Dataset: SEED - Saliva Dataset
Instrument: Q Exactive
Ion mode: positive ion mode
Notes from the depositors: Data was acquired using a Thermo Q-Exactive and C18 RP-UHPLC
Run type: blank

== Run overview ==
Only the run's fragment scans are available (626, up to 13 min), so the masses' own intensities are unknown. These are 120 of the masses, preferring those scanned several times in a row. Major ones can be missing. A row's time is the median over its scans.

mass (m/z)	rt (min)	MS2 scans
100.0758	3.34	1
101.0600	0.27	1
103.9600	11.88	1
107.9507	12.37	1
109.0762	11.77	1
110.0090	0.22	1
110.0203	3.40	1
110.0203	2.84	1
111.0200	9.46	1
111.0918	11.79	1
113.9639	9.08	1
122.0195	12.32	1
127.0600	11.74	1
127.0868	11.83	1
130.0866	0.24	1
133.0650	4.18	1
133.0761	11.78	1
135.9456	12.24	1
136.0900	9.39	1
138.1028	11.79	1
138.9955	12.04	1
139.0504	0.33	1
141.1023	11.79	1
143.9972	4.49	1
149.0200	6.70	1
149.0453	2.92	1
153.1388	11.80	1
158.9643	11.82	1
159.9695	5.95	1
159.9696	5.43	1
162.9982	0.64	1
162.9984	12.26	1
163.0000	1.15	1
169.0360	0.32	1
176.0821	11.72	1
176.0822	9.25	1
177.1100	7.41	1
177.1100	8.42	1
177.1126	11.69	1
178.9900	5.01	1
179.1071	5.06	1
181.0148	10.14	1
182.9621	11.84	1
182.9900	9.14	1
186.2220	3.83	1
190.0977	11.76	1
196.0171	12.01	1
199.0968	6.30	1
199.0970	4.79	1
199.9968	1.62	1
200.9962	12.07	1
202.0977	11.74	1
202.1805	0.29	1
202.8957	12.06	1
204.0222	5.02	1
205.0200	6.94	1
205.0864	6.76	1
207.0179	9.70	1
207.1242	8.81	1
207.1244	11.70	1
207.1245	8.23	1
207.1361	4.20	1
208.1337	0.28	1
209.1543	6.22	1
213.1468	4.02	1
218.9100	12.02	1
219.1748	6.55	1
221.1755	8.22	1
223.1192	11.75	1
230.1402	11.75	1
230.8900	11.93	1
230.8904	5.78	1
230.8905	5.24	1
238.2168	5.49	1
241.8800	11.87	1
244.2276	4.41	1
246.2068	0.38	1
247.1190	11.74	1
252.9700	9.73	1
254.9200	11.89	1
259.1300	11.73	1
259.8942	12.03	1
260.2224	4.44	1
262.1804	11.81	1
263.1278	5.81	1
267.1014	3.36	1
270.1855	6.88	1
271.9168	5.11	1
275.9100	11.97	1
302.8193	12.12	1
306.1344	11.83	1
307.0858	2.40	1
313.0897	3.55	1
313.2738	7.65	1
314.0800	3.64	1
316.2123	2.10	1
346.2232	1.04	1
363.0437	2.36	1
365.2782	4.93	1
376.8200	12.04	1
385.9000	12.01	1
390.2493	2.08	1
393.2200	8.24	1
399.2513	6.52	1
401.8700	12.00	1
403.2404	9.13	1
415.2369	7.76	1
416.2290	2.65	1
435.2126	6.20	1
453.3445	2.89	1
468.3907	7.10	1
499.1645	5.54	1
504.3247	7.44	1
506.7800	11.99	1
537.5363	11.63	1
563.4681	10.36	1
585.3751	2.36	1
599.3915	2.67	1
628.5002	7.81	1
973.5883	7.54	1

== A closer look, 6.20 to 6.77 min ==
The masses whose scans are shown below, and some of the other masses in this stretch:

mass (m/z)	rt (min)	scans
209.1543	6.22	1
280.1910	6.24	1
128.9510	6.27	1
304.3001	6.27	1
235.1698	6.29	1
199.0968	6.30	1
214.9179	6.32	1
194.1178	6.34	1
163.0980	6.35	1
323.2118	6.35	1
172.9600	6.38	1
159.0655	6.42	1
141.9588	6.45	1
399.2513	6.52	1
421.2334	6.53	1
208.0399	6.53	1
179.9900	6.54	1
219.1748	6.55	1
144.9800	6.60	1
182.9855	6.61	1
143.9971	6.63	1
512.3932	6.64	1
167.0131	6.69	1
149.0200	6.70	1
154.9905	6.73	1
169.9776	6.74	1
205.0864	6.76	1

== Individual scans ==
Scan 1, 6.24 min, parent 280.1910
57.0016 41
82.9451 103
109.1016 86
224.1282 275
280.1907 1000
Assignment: Ion formula probably C16H26NO3+.
Peak formulas, by exact mass: 280.1907 C16H26NO3+ precursor; 224.1282 C12H18NO3+; 109.1016 C8H13+

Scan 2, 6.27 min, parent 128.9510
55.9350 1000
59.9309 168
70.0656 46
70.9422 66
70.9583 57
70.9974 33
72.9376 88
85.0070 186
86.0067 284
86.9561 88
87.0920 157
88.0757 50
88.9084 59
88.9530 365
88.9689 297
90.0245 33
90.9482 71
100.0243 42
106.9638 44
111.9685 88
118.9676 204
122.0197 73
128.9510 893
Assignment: Reads as inorganic or metal-containing ion.

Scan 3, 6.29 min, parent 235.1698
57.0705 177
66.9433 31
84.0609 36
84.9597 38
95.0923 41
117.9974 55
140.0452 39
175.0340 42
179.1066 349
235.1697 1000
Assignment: [M+H]+ of C15H22O2; best candidate, uncertain: 3,5-Ditert-butyl-4-hydroxybenzaldehyde, CC(C)(C)c1cc(C=O)cc(C(C)(C)C)c1O.
Ranked candidates for C15H22O2 [M+H]+: 52% 3,5-Ditert-butyl-4-hydroxybenzaldehyde, CC(C)(C)c1cc(C=O)cc(C(C)(C)C)c1O; 5% 3,5-Di-tert-butylsalicylaldehyde, CC(C)(C)c1cc(C=O)c(O)c(C(C)(C)C)c1; 43% something else
Peak formulas, by exact mass: 235.1697 C15H23O2+ precursor; 179.1066 C11H15O2+; 57.0705 C4H9+

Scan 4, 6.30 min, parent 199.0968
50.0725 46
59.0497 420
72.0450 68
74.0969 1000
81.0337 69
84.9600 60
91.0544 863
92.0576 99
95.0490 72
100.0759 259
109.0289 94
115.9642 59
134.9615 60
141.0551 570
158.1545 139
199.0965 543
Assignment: C10H15O4+; most likely C10H14O4 as [M+H]+. No structure assigned.
Peak formulas, by exact mass: 199.0965 C10H15O4+ precursor; 141.0551 C7H9O3+; 109.0289 C6H5O2+; 95.0490 C6H7O+; 91.0544 C7H7+; 81.0337 C5H5O+; 59.0497 C3H7O+

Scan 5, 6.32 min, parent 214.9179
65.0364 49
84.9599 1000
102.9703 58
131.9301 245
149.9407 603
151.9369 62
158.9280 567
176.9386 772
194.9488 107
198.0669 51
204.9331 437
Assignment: Reads as inorganic or metal-containing ion.

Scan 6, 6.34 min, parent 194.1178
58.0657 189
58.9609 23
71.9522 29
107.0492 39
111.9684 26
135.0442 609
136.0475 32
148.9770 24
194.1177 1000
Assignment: [M]+ of C11H16NO2; best candidate, uncertain: (4-carboxyphenyl)methyl-trimethylazanium, C[N+](C)(C)Cc1ccc(C(=O)O)cc1.
Ranked candidates for C11H16NO2 [M]+: 58% (4-carboxyphenyl)methyl-trimethylazanium, C[N+](C)(C)Cc1ccc(C(=O)O)cc1; 6% (3-carboxyphenyl)methyl-trimethylazanium, C[N+](C)(C)Cc1cccc(C(=O)O)c1; 36% something else
Peak formulas, by exact mass: 194.1177 C11H16NO2+ precursor; 135.0442 C8H7O2+; 107.0492 C7H7O+; 58.0657 C3H8N+

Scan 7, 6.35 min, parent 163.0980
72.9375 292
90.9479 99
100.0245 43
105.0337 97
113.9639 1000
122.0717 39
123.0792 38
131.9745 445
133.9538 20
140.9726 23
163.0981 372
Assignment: Ion formula probably C8H11N4+. This spectrum alone may not be enough to confirm it. Some main peaks are unassigned, so the spectrum may be mixed.

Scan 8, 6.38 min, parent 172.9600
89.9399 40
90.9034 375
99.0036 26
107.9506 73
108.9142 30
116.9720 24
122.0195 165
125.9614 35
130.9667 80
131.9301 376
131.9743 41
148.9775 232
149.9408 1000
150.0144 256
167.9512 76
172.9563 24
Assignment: Reads as inorganic or metal-containing ion.

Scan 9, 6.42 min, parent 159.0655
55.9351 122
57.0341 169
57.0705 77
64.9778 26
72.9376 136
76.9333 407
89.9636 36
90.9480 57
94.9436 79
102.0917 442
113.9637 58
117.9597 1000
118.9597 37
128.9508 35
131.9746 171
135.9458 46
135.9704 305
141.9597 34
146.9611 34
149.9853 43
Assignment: Ion formula probably C7H11O4+. A better scan would help confirm this. Some main peaks are unassigned, so the spectrum may be mixed.

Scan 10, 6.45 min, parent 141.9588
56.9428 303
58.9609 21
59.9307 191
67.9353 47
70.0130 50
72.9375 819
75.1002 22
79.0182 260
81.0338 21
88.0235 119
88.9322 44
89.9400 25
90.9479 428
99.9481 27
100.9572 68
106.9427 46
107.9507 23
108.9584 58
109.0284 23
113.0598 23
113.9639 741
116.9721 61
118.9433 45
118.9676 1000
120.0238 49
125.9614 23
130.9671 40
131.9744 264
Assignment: Reads as inorganic or metal-containing ion.

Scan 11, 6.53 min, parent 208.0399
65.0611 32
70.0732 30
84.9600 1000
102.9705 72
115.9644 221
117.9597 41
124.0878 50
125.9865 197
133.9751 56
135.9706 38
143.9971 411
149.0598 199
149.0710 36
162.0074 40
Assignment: Probably not a sample metabolite as such: calcium adduct ion, CaC7H10N3O2+.

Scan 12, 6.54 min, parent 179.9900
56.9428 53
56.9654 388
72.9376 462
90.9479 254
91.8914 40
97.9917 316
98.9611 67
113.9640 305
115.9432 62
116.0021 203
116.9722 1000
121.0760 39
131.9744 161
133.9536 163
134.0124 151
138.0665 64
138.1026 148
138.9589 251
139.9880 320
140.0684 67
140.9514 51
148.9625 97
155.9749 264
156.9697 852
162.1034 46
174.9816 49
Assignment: Reads as inorganic or metal-containing ion.

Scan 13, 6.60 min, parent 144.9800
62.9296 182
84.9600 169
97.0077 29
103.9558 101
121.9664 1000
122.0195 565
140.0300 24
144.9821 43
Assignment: Reads as inorganic or metal-containing ion.

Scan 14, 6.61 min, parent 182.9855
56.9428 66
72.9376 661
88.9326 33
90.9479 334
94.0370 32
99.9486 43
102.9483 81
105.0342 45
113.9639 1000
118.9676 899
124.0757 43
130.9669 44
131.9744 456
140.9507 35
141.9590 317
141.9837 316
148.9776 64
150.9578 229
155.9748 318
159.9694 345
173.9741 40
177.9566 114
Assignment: Reads as inorganic or metal-containing ion.

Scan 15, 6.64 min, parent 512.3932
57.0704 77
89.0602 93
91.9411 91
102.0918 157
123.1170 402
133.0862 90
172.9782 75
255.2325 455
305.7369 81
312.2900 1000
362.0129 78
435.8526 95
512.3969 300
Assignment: C29H54NO6+; most likely C29H53NO6 as [M+H]+. No structure assigned.
Ranked candidates for C29H53NO6 [M+H]+: 17% CCCCCCCCCCCCCC(=O)OCCN1C(C)(C)CC(OC(=O)CCC(=O)O)CC1(C)C (in silico); 83% something else
Peak formulas, by exact mass: 512.3969 C29H54NO6+ precursor; 312.2900 C19H38NO2+; 255.2325 C16H31O2+; 123.1170 C9H15+; 102.0918 C5H12NO+; 57.0704 C4H9+

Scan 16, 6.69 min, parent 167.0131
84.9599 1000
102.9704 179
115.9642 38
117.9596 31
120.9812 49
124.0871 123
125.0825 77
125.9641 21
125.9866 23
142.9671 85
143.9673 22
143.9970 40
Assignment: Reads as inorganic or metal-containing ion.

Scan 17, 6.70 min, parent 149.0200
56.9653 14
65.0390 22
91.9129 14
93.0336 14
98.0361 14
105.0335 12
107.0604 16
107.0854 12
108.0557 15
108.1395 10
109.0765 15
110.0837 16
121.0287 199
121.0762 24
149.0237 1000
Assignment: Small ions: 93.0336 C6H5O+, 65.0390 C5H5+.

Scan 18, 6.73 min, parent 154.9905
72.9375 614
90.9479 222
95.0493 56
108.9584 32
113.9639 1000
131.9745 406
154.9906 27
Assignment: Reads as inorganic or metal-containing ion.

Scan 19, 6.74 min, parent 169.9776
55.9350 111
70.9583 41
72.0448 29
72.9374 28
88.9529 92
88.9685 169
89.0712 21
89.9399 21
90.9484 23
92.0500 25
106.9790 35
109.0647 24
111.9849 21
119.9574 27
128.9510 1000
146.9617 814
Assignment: Reads as inorganic or metal-containing ion.

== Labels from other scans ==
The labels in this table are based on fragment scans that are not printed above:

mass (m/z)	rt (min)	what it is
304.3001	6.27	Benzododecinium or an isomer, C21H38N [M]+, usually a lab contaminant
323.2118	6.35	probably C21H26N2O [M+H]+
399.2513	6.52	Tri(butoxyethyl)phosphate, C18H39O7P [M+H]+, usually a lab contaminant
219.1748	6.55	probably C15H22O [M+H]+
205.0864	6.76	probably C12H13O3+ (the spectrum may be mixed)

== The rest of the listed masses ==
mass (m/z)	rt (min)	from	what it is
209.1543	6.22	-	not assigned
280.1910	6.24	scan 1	tentatively C16H26NO3+
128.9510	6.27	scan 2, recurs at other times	probably an inorganic or metal-containing ion (perhaps background, or a peak's tail)
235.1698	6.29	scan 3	tentatively 3,5-Ditert-butyl-4-hydroxybenzaldehyde, C15H22O2 [M+H]+, usually a lab contaminant
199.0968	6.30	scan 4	probably C10H14O4 [M+H]+
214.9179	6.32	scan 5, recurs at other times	probably an inorganic or metal-containing ion (perhaps background, or a peak's tail)
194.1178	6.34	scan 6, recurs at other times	tentatively (4-carboxyphenyl)methyl-trimethylazanium, C11H16NO2 [M]+, usually a lab contaminant (perhaps background, or a peak's tail)
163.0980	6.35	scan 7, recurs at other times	tentatively C8H11N4+ (the spectrum may be mixed) (perhaps background, or a peak's tail)
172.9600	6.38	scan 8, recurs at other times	probably an inorganic or metal-containing ion (perhaps background, or a peak's tail)
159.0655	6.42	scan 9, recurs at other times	tentatively C7H11O4+ (the spectrum may be mixed) (perhaps background, or a peak's tail)
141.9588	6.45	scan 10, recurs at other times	probably an inorganic or metal-containing ion (perhaps background, or a peak's tail)
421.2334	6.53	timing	probably [M+Na]+ of the molecule that gives 399.2513 (Tri(butoxyethyl)phosphate), usually a lab contaminant
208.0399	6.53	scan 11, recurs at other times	probably a calcium adduct ion (perhaps background, or a peak's tail)
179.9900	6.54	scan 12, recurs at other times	probably an inorganic or metal-containing ion (perhaps background, or a peak's tail)
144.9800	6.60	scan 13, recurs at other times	probably an inorganic or metal-containing ion (perhaps background, or a peak's tail)
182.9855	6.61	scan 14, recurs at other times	probably an inorganic or metal-containing ion (perhaps background, or a peak's tail)
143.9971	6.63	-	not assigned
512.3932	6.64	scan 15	probably C29H53NO6 [M+H]+
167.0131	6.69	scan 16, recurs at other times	probably an inorganic or metal-containing ion (perhaps background, or a peak's tail)
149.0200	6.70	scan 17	not assigned
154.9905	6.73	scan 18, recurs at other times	probably an inorganic or metal-containing ion (perhaps background, or a peak's tail)
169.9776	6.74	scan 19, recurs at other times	probably an inorganic or metal-containing ion (perhaps background, or a peak's tail)

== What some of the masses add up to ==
- At 6.52 min, 2 masses probably come from one molecule, Tri(butoxyethyl)phosphate (C18H39O7P), usually a lab contaminant: 399.2513 [M+H]+ and 421.2334 [M+Na]+.